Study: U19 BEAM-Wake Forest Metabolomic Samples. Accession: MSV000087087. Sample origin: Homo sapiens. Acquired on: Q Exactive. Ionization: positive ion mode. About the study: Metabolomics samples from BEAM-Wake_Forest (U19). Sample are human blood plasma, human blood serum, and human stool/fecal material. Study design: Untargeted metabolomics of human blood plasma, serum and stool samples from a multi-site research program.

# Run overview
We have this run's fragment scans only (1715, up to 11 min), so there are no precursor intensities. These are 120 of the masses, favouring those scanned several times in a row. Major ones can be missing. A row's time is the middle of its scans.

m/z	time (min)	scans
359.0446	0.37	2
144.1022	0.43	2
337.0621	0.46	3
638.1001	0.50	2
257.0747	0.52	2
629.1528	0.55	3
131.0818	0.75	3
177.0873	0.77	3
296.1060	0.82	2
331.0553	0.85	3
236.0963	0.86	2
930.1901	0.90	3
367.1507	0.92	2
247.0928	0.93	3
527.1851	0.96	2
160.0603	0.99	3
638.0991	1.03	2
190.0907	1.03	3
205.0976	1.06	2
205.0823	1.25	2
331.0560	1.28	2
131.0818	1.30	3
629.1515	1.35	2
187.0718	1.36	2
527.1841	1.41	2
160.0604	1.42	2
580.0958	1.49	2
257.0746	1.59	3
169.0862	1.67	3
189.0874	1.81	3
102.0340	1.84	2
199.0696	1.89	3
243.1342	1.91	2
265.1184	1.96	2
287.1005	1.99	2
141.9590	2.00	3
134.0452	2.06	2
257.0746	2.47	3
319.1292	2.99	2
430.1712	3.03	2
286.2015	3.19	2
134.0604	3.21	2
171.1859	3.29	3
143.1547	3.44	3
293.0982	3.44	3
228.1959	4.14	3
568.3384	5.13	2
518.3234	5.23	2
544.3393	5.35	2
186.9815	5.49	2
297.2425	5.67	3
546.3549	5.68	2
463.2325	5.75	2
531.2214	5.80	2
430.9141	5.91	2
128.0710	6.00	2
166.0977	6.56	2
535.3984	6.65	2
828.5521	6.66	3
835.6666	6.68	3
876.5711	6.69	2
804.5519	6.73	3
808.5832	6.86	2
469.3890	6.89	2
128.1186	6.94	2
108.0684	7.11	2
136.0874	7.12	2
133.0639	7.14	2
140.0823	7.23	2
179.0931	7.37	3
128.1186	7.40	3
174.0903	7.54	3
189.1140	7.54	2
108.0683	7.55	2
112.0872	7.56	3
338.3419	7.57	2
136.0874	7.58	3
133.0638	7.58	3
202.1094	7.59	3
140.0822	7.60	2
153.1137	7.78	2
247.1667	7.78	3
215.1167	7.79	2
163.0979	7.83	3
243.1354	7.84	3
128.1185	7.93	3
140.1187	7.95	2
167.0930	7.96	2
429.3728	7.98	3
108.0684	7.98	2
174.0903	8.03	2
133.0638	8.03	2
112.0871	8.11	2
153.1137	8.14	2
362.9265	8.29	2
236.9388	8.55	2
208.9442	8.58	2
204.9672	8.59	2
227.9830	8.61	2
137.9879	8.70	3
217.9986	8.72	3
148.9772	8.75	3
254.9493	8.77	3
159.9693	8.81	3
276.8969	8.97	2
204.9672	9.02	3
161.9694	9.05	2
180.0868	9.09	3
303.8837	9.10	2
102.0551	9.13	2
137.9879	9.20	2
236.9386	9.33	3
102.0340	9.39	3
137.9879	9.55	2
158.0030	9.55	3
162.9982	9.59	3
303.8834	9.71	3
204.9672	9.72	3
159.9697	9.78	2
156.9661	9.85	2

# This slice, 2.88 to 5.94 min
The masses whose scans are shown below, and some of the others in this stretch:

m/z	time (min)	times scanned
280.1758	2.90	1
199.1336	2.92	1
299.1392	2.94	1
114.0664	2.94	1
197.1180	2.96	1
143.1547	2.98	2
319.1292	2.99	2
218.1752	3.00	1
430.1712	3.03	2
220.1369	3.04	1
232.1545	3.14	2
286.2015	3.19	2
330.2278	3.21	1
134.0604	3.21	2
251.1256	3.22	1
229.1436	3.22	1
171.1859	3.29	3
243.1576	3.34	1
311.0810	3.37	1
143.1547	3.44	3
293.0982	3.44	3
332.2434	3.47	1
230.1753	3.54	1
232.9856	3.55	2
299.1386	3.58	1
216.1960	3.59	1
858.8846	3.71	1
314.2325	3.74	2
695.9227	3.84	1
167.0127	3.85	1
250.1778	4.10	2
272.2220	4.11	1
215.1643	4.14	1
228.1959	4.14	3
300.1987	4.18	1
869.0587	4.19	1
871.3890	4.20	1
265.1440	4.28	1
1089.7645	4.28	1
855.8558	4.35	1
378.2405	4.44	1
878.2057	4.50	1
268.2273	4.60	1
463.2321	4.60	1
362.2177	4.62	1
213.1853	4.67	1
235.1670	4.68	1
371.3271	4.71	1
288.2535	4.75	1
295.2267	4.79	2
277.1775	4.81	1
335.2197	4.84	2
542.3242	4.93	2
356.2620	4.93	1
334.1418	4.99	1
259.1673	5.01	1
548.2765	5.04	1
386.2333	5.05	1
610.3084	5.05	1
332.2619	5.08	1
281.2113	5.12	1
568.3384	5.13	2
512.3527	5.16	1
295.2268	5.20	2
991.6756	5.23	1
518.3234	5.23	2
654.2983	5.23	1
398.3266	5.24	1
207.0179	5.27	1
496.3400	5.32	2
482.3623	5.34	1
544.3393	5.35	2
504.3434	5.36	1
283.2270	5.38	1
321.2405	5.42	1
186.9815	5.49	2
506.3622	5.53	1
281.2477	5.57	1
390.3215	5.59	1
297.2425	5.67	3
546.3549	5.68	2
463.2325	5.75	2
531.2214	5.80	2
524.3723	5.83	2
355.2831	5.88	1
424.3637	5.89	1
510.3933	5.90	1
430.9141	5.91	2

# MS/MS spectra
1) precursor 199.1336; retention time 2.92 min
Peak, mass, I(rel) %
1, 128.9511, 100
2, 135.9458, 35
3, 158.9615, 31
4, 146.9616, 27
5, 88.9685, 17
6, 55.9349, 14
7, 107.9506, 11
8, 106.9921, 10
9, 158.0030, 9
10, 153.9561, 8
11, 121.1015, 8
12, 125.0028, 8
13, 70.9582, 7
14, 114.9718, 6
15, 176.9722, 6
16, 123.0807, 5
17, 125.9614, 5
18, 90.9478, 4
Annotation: Tentative composition C11H19O3+. This spectrum alone may not be enough to confirm it. Much of the strong signal is not assigned to this ion.

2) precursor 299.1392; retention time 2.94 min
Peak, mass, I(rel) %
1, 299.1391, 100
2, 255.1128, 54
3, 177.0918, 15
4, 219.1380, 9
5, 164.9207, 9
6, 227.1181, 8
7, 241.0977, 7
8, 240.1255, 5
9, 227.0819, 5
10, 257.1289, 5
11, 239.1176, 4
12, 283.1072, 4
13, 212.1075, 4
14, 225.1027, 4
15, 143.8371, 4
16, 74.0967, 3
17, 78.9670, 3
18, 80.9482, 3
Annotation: Likely formula C17H18N2O3 ([M+H]+, ion C17H19N2O3+).
Assigned peaks:
  74.0967 C4H12N+
  177.0918 C11H13O2+
  212.1075 C14H14NO+ loss of C3H5NO2
  225.1027 C14H13N2O+ loss of C3H6O2
  227.0819 C13H11N2O2+ loss of C4H8O
  227.1181 C14H15N2O+ loss of C3H4O2
  239.1176 C15H15N2O+ loss of C2H4O2
  241.0977 C14H13N2O2+ loss of C3H6O
  255.1128 C15H15N2O2+ loss of C2H4O
  257.1289 C15H17N2O2+ loss of C2H2O
  283.1072 C16H15N2O3+ loss of CH4
  299.1391 precursor
Chance of each structure for C17H18N2O3 [M+H]+:
  COc1c2c(cc3c(C)cc(=O)n(C)c13)c(C)cc(=O)n2C 30%
  CC(=O)C1CCc2c3c(n(C)c21)C(=O)C(N1CC1)=C(C)C3=O 3%
  COc1cc2c(cc1OC)C(c1ccc(C)[nH]c1=O)=NCC2 3%
  other 64%

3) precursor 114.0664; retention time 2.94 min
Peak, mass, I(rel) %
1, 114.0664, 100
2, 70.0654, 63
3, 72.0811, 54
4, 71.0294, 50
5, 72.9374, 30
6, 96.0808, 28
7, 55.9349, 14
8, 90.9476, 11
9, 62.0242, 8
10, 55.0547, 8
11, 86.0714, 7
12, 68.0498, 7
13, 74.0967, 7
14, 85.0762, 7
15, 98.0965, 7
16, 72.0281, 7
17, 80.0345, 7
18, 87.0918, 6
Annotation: Likely formula C4H7N3O ([M+H]+, ion C4H8N3O+).

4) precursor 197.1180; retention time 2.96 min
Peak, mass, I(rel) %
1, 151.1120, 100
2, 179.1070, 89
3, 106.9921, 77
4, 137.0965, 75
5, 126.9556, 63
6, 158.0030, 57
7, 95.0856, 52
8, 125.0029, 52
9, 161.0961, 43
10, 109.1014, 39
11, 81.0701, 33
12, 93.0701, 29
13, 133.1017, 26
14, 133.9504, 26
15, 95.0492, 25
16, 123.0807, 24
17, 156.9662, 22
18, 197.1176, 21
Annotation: Tentative composition C11H17O3+.
Assigned peaks:
  81.0701 C6H9+
  93.0701 C7H9+
  95.0492 C6H7O+
  95.0856 C7H11+
  109.1014 C8H13+ loss of C3H4O3
  123.0807 C8H11O+ loss of C3H6O2
  133.1017 C10H13+ loss of CH2O2 + H2O
  137.0965 C9H13O+ loss of C2H4O2
  151.1120 C10H15O+ loss of CH2O2
  161.0961 C11H13O+ loss of 2 H2O
  179.1070 C11H15O2+ loss of H2O
  197.1176 precursor
Chance of each structure for C11H16O3 [M+H]+:
  Loliolide, CC1(C)CC(O)CC2(C)OC(=O)C=C12 30%
  other 70%

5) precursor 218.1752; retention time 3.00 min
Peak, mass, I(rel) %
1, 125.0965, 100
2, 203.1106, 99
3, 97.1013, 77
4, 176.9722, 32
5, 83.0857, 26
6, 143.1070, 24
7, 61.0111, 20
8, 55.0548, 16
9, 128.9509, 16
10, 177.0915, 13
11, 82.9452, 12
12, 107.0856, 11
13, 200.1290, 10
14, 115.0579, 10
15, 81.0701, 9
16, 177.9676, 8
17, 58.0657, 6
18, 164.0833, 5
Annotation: Likely formula C11H20O3 ([M+NH4]+, ion C11H24NO3+).
Assigned peaks:
  55.0548 C4H7+
  81.0701 C6H9+
  83.0857 C6H11+
  97.1013 C7H13+
  107.0856 C8H11+
  125.0965 C8H13O+
  143.1070 C8H15O2+ loss of C3H9NO

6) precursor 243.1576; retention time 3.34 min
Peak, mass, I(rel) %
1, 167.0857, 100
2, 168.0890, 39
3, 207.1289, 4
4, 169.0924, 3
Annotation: Tentative composition C16H20NO+. What was isolated is the M+1 isotope of that ion.

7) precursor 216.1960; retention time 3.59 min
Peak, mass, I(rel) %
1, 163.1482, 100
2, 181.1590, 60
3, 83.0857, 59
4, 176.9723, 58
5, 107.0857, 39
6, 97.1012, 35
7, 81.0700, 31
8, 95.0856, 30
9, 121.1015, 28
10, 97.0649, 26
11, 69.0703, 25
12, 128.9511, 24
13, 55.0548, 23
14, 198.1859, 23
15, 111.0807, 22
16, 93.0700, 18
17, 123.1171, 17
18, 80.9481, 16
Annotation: Composition C12H26NO2+; not identified further.
Assigned peaks:
  55.0548 C4H7+
  69.0703 C5H9+
  81.0700 C6H9+
  83.0857 C6H11+
  93.0700 C7H9+
  95.0856 C7H11+
  97.0649 C6H9O+
  97.1012 C7H13+
  107.0857 C8H11+
  111.0807 C7H11O+
  121.1015 C9H13+
  123.1171 C9H15+
  163.1482 C12H19+ loss of 2 H2O + NH3
  181.1590 C12H21O+ loss of H2O + NH3
  198.1859 C12H24NO+ loss of H2O

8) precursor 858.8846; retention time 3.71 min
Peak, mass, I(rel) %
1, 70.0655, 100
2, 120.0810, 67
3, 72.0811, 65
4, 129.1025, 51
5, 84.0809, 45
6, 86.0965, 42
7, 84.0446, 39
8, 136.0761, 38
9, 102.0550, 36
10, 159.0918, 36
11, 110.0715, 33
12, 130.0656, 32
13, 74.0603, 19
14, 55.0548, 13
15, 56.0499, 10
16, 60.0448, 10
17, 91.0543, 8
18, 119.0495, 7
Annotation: By mass alone: 159.0918 C10H11N2+, 136.0761 C8H10NO+, 130.0656 C9H8N+, 129.1025 C6H13N2O+, 120.0810 C8H10N+, 110.0715 C5H8N3+, 102.0550 C4H8NO2+, 91.0543 C7H7+, 86.0965 C5H12N+, 84.0809 C5H10N+, 84.0446 C4H6NO+, 74.0603 C3H8NO+, 72.0811 C4H10N+, 70.0655 C4H8N+, 60.0448 C2H6NO+, 56.0499 C3H6N+, 55.0548 C4H7+. No confident formula. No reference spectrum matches.

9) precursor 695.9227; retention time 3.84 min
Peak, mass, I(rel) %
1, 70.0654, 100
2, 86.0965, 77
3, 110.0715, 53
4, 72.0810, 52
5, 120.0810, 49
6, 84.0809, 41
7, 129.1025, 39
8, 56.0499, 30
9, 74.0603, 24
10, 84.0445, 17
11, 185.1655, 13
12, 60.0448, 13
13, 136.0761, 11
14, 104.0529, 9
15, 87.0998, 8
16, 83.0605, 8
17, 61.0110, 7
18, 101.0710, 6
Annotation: By mass alone: 136.0761 C8H10NO+, 129.1025 C6H13N2O+, 120.0810 C8H10N+, 110.0715 C5H8N3+, 101.0710 C4H9N2O+, 86.0965 C5H12N+, 84.0809 C5H10N+, 84.0445 C4H6NO+, 83.0605 C4H7N2+, 74.0603 C3H8NO+, 72.0810 C4H10N+, 70.0654 C4H8N+, 60.0448 C2H6NO+, 56.0499 C3H6N+. No confident formula. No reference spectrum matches.

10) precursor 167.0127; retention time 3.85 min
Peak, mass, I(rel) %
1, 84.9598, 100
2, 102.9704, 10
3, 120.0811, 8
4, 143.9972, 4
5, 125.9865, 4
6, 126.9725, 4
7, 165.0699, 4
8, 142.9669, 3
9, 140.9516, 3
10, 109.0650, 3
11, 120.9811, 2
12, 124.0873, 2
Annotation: Likely calcium adduct ion: CaC5H7N2O2+.

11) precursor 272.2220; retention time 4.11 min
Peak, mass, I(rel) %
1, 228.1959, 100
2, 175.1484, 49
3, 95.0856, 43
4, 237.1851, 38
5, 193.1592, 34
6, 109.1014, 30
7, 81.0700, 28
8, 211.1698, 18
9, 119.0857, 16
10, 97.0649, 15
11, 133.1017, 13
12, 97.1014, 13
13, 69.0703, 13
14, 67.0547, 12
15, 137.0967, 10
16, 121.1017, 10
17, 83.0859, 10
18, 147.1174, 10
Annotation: Composition C15H30NO3+; not identified further.
Assigned peaks:
  67.0547 C5H7+
  69.0703 C5H9+
  81.0700 C6H9+
  83.0859 C6H11+
  95.0856 C7H11+
  97.0649 C6H9O+
  97.1014 C7H13+
  109.1014 C8H13+
  119.0857 C9H11+
  121.1017 C9H13+
  133.1017 C10H13+
  137.0967 C9H13O+
  147.1174 C11H15+
  175.1484 C13H19+
  193.1592 C13H21O+
  211.1698 C13H23O2+ loss of C2H7NO
  228.1959 C13H26NO2+ loss of C2H4O
  237.1851 C15H25O2+ loss of H2O + NH3

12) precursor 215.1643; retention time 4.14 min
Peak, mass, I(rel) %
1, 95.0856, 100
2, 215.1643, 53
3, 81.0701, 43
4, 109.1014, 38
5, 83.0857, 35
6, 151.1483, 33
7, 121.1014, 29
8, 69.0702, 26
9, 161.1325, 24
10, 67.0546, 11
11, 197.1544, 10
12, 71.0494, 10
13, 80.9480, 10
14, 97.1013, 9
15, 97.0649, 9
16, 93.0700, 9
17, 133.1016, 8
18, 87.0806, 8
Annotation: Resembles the [M+H-H2O]+ spectrum of Dodecanedioic acid (O=C(O)CCCCCCCCCCC(=O)O, m/z 213.1485); the precursor differs by +H2. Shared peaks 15, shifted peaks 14. That gives C12H23O3+. Probably two more hydrogens (a reduced form); the site is not known. Treat the relationship as a lead only.
Assigned peaks:
  67.0546 C5H7+
  69.0702 C5H9+
  71.0494 C4H7O+
  81.0701 C6H9+
  83.0857 C6H11+
  87.0806 C5H11O+
  93.0700 C7H9+
  95.0856 C7H11+
  97.0649 C6H9O+
  97.1013 C7H13+
  109.1014 C8H13+
  121.1014 C9H13+
  133.1016 C10H13+
  151.1483 C11H19+ loss of CH2O2 + H2O
  161.1325 C12H17+ loss of 3 H2O
  215.1643 precursor

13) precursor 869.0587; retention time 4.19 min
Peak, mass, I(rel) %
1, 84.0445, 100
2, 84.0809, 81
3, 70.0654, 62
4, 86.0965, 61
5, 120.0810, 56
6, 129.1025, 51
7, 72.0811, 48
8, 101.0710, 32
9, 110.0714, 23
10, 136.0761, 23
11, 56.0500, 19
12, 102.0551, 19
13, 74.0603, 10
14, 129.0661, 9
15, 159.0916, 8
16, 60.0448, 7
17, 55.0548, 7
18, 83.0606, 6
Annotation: By mass alone: 159.0916 C10H11N2+, 136.0761 C8H10NO+, 129.1025 C6H13N2O+, 129.0661 C5H9N2O2+, 120.0810 C8H10N+, 110.0714 C5H8N3+, 102.0551 C4H8NO2+, 101.0710 C4H9N2O+, 86.0965 C5H12N+, 84.0809 C5H10N+, 84.0445 C4H6NO+, 83.0606 C4H7N2+, 74.0603 C3H8NO+, 72.0811 C4H10N+, 70.0654 C4H8N+, 60.0448 C2H6NO+, 56.0500 C3H6N+, 55.0548 C4H7+. No confident formula. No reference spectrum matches.

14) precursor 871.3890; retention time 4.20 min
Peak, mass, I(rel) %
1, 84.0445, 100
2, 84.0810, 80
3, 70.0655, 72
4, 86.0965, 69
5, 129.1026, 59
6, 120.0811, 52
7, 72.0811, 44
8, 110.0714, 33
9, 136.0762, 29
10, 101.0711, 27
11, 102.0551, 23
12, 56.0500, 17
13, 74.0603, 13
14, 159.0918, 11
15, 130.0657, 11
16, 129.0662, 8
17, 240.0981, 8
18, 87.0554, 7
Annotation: By mass alone: 159.0918 C10H11N2+, 136.0762 C8H10NO+, 130.0657 C9H8N+, 129.1026 C6H13N2O+, 129.0662 C5H9N2O2+, 120.0811 C8H10N+, 110.0714 C5H8N3+, 102.0551 C4H8NO2+, 101.0711 C4H9N2O+, 87.0554 C3H7N2O+, 86.0965 C5H12N+, 84.0810 C5H10N+, 84.0445 C4H6NO+, 74.0603 C3H8NO+, 72.0811 C4H10N+, 70.0655 C4H8N+, 56.0500 C3H6N+. No confident formula. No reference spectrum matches.

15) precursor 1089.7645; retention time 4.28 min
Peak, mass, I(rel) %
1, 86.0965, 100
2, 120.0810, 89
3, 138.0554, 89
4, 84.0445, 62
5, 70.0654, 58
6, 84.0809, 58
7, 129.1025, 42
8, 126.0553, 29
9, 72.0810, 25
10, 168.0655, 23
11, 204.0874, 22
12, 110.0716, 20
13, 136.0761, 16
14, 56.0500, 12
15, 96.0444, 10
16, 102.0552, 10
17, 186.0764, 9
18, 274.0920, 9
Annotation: By mass alone: 168.0655 C8H10NO3+, 138.0554 C7H8NO2+, 136.0761 C8H10NO+, 129.1025 C6H13N2O+, 126.0553 C6H8NO2+, 120.0810 C8H10N+, 110.0716 C5H8N3+, 102.0552 C4H8NO2+, 96.0444 C5H6NO+, 86.0965 C5H12N+, 84.0809 C5H10N+, 84.0445 C4H6NO+, 72.0810 C4H10N+, 70.0654 C4H8N+, 56.0500 C3H6N+. No confident formula. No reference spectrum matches.

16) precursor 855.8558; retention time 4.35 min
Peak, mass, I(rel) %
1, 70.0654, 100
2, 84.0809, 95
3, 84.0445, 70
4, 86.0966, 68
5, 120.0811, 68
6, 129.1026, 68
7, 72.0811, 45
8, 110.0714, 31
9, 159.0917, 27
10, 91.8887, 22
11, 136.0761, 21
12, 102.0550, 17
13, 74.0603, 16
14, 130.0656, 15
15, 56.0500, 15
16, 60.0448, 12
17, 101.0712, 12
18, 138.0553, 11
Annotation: By mass alone: 159.0917 C10H11N2+, 138.0553 C7H8NO2+, 136.0761 C8H10NO+, 130.0656 C9H8N+, 129.1026 C6H13N2O+, 120.0811 C8H10N+, 110.0714 C5H8N3+, 102.0550 C4H8NO2+, 101.0712 C4H9N2O+, 86.0966 C5H12N+, 84.0809 C5H10N+, 84.0445 C4H6NO+, 74.0603 C3H8NO+, 72.0811 C4H10N+, 70.0654 C4H8N+, 60.0448 C2H6NO+, 56.0500 C3H6N+. No confident formula. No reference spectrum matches.

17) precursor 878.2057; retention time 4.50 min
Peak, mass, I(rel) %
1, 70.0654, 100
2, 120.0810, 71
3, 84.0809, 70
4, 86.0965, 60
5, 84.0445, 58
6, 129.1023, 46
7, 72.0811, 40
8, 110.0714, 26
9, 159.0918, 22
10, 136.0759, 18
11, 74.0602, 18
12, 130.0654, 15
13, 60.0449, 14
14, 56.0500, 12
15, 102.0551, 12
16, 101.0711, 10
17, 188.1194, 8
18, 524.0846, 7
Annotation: By mass alone: 159.0918 C10H11N2+, 136.0759 C8H10NO+, 130.0654 C9H8N+, 129.1023 C6H13N2O+, 120.0810 C8H10N+, 110.0714 C5H8N3+, 102.0551 C4H8NO2+, 101.0711 C4H9N2O+, 86.0965 C5H12N+, 84.0809 C5H10N+, 84.0445 C4H6NO+, 74.0602 C3H8NO+, 72.0811 C4H10N+, 70.0654 C4H8N+, 60.0449 C2H6NO+, 56.0500 C3H6N+. No confident formula. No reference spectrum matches.

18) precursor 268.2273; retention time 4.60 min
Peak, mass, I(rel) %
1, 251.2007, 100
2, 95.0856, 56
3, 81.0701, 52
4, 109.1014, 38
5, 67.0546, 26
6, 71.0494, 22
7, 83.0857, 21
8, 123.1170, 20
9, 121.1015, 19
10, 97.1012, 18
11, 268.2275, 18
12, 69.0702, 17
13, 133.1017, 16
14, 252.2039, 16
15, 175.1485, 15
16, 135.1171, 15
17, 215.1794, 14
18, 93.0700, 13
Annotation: Composition C16H30NO2+; not identified further.
Assigned peaks:
  67.0546 C5H7+
  69.0702 C5H9+
  71.0494 C4H7O+
  81.0701 C6H9+
  83.0857 C6H11+
  93.0700 C7H9+
  95.0856 C7H11+
  97.1012 C7H13+
  109.1014 C8H13+
  121.1015 C9H13+
  123.1170 C9H15+
  133.1017 C10H13+
  135.1171 C10H15+
  175.1485 C13H19+
  215.1794 C16H23+ loss of 2 H2O + NH3
  251.2007 C16H27O2+ loss of NH3
  268.2275 precursor

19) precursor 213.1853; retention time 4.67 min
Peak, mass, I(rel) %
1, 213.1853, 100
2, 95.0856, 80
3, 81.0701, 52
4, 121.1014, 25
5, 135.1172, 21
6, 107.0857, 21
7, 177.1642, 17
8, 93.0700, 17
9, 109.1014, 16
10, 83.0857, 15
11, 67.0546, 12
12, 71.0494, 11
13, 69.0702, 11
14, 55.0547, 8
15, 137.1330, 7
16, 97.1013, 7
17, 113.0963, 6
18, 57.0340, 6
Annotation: Likely formula C13H24O2 ([M+H]+, ion C13H25O2+).
Assigned peaks:
  55.0547 C4H7+
  57.0340 C3H5O+
  67.0546 C5H7+
  69.0702 C5H9+
  71.0494 C4H7O+
  81.0701 C6H9+
  83.0857 C6H11+
  93.0700 C7H9+
  95.0856 C7H11+
  97.1013 C7H13+
  107.0857 C8H11+
  109.1014 C8H13+
  113.0963 C7H13O+
  135.1172 C10H15+
  137.1330 C10H17+ loss of C3H8O2
  177.1642 C13H21+ loss of 2 H2O
  213.1853 precursor

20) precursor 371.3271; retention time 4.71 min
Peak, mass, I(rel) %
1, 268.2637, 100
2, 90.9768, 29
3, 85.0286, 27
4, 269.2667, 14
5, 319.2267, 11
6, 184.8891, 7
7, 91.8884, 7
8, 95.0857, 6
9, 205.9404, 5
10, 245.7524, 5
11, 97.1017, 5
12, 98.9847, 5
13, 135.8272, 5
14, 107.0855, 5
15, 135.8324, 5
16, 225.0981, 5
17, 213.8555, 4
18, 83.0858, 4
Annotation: Composition C21H43N2O3+; not identified further.
Assigned peaks:
  83.0858 C6H11+
  85.0286 C4H5O2+
  95.0857 C7H11+
  97.1017 C7H13+
  107.0855 C8H11+
  268.2637 C17H34NO+

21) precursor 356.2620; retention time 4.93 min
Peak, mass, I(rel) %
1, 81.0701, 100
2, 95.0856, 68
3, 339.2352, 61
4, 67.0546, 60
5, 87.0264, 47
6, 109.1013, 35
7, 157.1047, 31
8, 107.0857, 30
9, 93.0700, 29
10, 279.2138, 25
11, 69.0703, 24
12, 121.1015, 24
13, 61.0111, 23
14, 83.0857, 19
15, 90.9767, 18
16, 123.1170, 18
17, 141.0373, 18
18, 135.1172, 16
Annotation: Best formula C20H37NO2S as [M+H]+; not identified further.
Assigned peaks:
  61.0111 C2H5S+
  67.0546 C5H7+
  69.0703 C5H9+
  81.0701 C6H9+
  83.0857 C6H11+
  87.0264 C4H7S+
  93.0700 C7H9+
  95.0856 C7H11+
  107.0857 C8H11+
  109.1013 C8H13+
  121.1015 C9H13+
  123.1170 C9H15+
  135.1172 C10H15+
  141.0373 C7H9OS+
  157.1047 C9H17S+
  279.2138 C18H31S+ loss of C2H7NO2
  339.2352 C20H35O2S+ loss of NH3

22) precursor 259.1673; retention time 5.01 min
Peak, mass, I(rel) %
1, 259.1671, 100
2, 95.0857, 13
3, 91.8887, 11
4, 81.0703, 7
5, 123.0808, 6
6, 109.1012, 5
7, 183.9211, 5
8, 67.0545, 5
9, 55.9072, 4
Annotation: Composition C15H24NaO2+; not identified further. This ion alone may not settle the call.
Assigned peaks:
  67.0545 C5H7+
  81.0703 C6H9+
  95.0857 C7H11+
  109.1012 C8H13+
  123.0808 C8H11O+
  259.1671 precursor

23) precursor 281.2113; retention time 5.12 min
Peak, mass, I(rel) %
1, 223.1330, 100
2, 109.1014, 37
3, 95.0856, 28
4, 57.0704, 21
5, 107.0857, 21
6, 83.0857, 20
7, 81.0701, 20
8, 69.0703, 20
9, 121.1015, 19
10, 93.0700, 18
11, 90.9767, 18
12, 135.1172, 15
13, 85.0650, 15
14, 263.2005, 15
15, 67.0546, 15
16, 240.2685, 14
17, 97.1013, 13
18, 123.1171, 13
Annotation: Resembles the [M+H-H2O]+ spectrum of FA 16:1 (m/z 237.2213); the precursor differs by +CO2. (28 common, 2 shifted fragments) That gives C17H29O3+. Treat the relationship as a lead only.
Assigned peaks:
  57.0704 C4H9+
  67.0546 C5H7+
  69.0703 C5H9+
  81.0701 C6H9+
  83.0857 C6H11+
  85.0650 C5H9O+
  93.0700 C7H9+
  95.0856 C7H11+
  97.1013 C7H13+
  107.0857 C8H11+
  109.1014 C8H13+
  121.1015 C9H13+
  123.1171 C9H15+
  135.1172 C10H15+
  223.1330 C13H19O3+ loss of C4H10
  263.2005 C17H27O2+ loss of H2O

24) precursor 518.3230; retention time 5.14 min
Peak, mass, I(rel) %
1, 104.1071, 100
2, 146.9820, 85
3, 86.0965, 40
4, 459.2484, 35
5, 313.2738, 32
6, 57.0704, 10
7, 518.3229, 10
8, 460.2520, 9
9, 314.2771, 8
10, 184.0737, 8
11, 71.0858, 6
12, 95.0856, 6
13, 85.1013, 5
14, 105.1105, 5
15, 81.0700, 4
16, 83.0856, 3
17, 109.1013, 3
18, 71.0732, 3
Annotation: [M+Na]+ of LPC 16:0, C24H50NO7P; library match, given at the level the spectrum supports. Belongs to lysophosphatidylcholine.
Assigned peaks:
  57.0704 C4H9+
  71.0858 C5H11+
  81.0700 C6H9+
  83.0856 C6H11+
  85.1013 C6H13+
  86.0965 C5H12N+
  95.0856 C7H11+
  104.1071 C5H14NO+
  109.1013 C8H13+
  146.9820 C2H5NaO4P+
  313.2738 C19H37O3+
  459.2484 C21H41NaO7P+ loss of C3H9N
  518.3229 precursor

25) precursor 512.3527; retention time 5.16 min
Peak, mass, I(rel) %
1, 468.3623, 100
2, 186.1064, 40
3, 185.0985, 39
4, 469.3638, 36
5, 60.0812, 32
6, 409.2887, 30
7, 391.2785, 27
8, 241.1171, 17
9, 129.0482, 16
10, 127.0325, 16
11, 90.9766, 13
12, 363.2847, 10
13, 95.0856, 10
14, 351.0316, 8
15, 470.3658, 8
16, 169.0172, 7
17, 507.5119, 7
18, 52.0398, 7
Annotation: Likely formula C27H50N3O4S ([M]+, ion C27H50N3O4S+).
Assigned peaks:
  60.0812 C3H10N+
  95.0856 C7H11+
  127.0325 C5H7N2S+
  129.0482 C5H9N2S+
  186.1064 C8H16N3S+
  391.2785 C23H39N2OS+
  409.2887 C23H41N2O2S+
  468.3623 C26H50N3O2S+ loss of CO2
Chance of each structure for C27H50N3O4S [M]+:
  CCCCCCCCCCCCCCCCC(Sc1ncc(CC(C(=O)O)[N+](C)(C)C)[nH]1)C(=O)O (in silico) 17%
  other 83%

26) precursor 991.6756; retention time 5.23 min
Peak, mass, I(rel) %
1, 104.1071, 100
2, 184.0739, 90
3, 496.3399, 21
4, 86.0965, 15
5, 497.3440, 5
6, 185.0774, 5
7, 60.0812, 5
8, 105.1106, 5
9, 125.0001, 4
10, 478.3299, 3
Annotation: Comes out with scan 24, and the two masses fit one molecule, C24H50NO7P, as [M+Na]+ there and [2M+H]+ here. The ion is then C48H101N2O14P2+.
Assigned peaks:
  60.0812 C3H10N+
  86.0965 C5H12N+
  104.1071 C5H14NO+
  184.0739 C5H15NO4P+
  496.3399 C24H51NO7P+

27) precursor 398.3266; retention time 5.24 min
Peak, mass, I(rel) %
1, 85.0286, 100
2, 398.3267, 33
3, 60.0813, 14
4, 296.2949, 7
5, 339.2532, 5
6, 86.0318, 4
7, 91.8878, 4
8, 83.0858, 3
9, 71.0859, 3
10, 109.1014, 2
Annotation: Fragments are those of a acylcarnitine. Mass fits CAR 16:1, C23H43NO4, as [M+H]+.
Assigned peaks:
  60.0813 C3H10N+
  85.0286 C4H5O2+
  296.2949 C19H38NO+
  339.2532 C20H35O4+ loss of C3H9N
  398.3267 precursor

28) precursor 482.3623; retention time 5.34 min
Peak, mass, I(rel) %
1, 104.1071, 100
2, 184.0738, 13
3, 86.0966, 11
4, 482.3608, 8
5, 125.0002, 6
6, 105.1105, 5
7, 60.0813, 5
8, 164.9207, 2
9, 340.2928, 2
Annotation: LPC O-16:0, C24H52NO6P, [M+H]+ (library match). Compound class: ether lysophosphatidylcholine.
Assigned peaks:
  60.0813 C3H10N+
  86.0966 C5H12N+
  104.1071 C5H14NO+
  125.0002 C2H6O4P+
  184.0738 C5H15NO4P+
  482.3608 precursor

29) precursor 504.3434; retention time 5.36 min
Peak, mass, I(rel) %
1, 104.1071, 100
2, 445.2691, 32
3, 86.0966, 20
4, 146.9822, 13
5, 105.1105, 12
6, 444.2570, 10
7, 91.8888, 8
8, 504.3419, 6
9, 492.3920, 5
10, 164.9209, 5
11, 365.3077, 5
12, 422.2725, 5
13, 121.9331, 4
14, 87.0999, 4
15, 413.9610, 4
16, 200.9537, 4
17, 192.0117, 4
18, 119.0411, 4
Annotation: Comes out with scan 28, and the two masses fit one molecule, C24H52NO6P, as [M+H]+ there and [M+Na]+ here. Tentatively the lipid LPC O-16:0 (C24H52NO6P, [M+Na]+).
Assigned peaks:
  86.0966 C5H12N+
  104.1071 C5H14NO+
  146.9822 C2H5NaO4P+
  445.2691 C21H43NaO6P+ loss of C3H9N
  504.3419 precursor

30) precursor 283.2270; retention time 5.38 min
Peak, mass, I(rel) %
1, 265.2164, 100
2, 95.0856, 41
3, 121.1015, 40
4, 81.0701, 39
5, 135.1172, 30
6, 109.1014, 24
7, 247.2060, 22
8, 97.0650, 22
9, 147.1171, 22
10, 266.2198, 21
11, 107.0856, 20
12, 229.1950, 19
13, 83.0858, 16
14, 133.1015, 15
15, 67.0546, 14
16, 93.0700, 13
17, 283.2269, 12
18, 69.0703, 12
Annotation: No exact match. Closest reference: FA 18:2;O3 ([M+H-H2O]+ 311.2217), shifted by -27.9949 (-CO). (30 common, 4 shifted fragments) Ion formula C17H31O3+. Treat the relationship as a lead only.
Assigned peaks:
  67.0546 C5H7+
  69.0703 C5H9+
  81.0701 C6H9+
  83.0858 C6H11+
  93.0700 C7H9+
  95.0856 C7H11+
  97.0650 C6H9O+
  107.0856 C8H11+
  109.1014 C8H13+
  121.1015 C9H13+
  133.1015 C10H13+
  135.1172 C10H15+
  147.1171 C11H15+
  229.1950 C17H25+ loss of 3 H2O
  247.2060 C17H27O+ loss of 2 H2O
  265.2164 C17H29O2+ loss of H2O
  283.2269 precursor

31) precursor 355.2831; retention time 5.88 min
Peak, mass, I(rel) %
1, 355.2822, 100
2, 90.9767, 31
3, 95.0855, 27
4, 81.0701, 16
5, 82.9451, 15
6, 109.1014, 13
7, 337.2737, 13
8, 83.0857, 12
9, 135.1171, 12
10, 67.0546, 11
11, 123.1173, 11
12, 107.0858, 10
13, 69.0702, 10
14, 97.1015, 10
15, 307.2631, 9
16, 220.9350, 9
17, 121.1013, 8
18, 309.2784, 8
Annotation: Likely formula C19H40O4 ([M+Na]+, ion C19H40NaO4+). This ion alone may not settle the call.
Assigned peaks:
  67.0546 C5H7+
  69.0702 C5H9+
  81.0701 C6H9+
  83.0857 C6H11+
  95.0855 C7H11+
  97.1015 C7H13+
  107.0858 C8H11+
  109.1014 C8H13+
  121.1013 C9H13+
  123.1173 C9H15+
  135.1171 C10H15+
  355.2822 precursor

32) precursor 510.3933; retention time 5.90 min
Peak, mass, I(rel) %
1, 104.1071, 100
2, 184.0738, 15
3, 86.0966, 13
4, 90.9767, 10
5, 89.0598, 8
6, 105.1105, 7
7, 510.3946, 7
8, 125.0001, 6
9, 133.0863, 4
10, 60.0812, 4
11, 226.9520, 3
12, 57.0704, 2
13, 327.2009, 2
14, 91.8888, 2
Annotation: Likely formula C26H56NO6P ([M+H]+, ion C26H57NO6P+). Likely class: Glycerophospholipids.
Assigned peaks:
  86.0966 C5H12N+
  104.1071 C5H14NO+
  125.0001 C2H6O4P+
  184.0738 C5H15NO4P+
  510.3946 precursor

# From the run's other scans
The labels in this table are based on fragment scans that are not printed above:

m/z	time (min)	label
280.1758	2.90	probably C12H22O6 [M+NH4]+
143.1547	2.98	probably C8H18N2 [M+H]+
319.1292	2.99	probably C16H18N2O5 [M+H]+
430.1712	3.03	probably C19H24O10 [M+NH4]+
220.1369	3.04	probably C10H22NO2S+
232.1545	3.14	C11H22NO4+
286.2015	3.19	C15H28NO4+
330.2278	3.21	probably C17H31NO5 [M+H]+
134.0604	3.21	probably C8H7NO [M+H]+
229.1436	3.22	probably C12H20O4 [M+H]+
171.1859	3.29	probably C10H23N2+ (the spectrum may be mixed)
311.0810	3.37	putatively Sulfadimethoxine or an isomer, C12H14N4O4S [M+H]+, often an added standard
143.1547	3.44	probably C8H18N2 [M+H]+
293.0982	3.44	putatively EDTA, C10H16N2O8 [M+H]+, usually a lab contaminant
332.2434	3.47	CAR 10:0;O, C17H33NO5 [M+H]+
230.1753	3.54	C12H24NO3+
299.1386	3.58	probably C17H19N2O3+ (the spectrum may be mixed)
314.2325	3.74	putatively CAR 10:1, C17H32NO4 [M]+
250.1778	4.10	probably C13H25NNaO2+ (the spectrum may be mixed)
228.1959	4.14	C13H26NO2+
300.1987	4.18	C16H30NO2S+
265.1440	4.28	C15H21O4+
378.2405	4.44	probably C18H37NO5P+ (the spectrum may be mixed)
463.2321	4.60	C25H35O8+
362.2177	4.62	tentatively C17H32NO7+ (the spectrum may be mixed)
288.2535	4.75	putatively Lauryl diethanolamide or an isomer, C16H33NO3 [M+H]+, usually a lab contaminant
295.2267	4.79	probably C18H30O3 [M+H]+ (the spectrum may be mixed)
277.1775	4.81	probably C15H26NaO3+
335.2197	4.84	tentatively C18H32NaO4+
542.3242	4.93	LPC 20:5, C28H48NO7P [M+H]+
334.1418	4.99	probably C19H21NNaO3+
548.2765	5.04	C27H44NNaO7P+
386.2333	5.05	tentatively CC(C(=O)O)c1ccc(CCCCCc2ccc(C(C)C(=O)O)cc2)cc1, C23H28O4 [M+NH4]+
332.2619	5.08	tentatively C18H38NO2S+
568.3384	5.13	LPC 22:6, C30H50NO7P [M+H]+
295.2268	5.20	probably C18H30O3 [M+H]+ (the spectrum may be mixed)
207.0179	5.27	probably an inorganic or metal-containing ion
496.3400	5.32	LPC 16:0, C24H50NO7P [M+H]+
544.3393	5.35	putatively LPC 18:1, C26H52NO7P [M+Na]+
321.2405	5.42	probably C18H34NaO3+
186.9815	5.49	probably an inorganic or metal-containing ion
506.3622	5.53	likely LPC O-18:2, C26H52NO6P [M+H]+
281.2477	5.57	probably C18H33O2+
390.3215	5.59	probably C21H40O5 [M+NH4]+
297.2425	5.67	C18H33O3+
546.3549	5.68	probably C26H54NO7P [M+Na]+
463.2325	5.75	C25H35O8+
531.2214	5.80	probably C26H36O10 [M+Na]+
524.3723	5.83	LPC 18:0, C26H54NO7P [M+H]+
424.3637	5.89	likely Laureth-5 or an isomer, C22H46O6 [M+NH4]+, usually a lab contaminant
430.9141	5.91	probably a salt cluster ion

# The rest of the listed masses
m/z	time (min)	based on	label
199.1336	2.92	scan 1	tentatively C11H19O3+ (the spectrum may be mixed)
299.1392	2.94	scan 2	probably C17H18N2O3 [M+H]+
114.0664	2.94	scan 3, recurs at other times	probably C4H7N3O [M+H]+ (perhaps background, or a peak's tail)
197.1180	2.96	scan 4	tentatively C11H17O3+
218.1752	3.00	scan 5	probably C11H20O3 [M+NH4]+
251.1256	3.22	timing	probably [M+Na]+ of the molecule that gives 229.1436 (C12H20O4)
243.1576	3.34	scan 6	perhaps an isotope peak of C16H20NO+
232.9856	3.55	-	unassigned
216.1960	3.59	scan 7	C12H26NO2+
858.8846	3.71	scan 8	unassigned
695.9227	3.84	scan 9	unassigned
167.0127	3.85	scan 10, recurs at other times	probably a calcium adduct ion (perhaps background, or a peak's tail)
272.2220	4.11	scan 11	C15H30NO3+
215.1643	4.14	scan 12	C12H23O3+
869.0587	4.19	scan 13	unassigned
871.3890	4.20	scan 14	unassigned
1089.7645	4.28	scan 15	unassigned
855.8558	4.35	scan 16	unassigned
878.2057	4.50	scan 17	unassigned
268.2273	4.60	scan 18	C16H30NO2+
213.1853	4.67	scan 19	probably C13H24O2 [M+H]+
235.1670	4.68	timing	probably [M+Na]+ of the molecule that gives 213.1853 (C13H24O2)
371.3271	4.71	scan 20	C21H43N2O3+
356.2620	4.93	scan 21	probably C20H37NO2S [M+H]+
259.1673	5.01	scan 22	probably C15H24NaO2+
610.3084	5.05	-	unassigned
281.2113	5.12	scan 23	C17H29O3+
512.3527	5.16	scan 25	probably C27H50N3O4S [M]+
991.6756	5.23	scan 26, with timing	probably [2M+H]+ of the molecule that gives 518.3234 (putatively LPC 16:0)
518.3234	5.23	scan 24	putatively LPC 16:0, C24H50NO7P [M+Na]+
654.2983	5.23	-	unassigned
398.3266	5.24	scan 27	CAR 16:1, C23H43NO4 [M+H]+
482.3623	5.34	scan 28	putatively LPC O-16:0, C24H52NO6P [M+H]+
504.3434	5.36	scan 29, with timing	probably [M+Na]+ of the molecule that gives 482.3623 (putatively LPC O-16:0)
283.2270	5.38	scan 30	C17H31O3+
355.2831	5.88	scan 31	probably C19H40O4 [M+Na]+
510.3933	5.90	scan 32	probably C26H56NO6P [M+H]+

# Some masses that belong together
- At 3.22 min, 2 masses probably come from one molecule, C12H20O4: 229.1436 [M+H]+ and 251.1256 [M+Na]+.
- At 4.67 min, 2 masses probably come from one molecule, C13H24O2: 213.1853 [M+H]+ and 235.1670 [M+Na]+.
- At 5.23 min, 2 masses probably come from one molecule, putatively LPC 16:0 (C24H50NO7P): 518.3234 [M+Na]+ and 991.6756 [2M+H]+.
- At 5.34 min, 2 masses probably come from one molecule, putatively LPC O-16:0 (C24H52NO6P): 482.3623 [M+H]+ and 504.3434 [M+Na]+.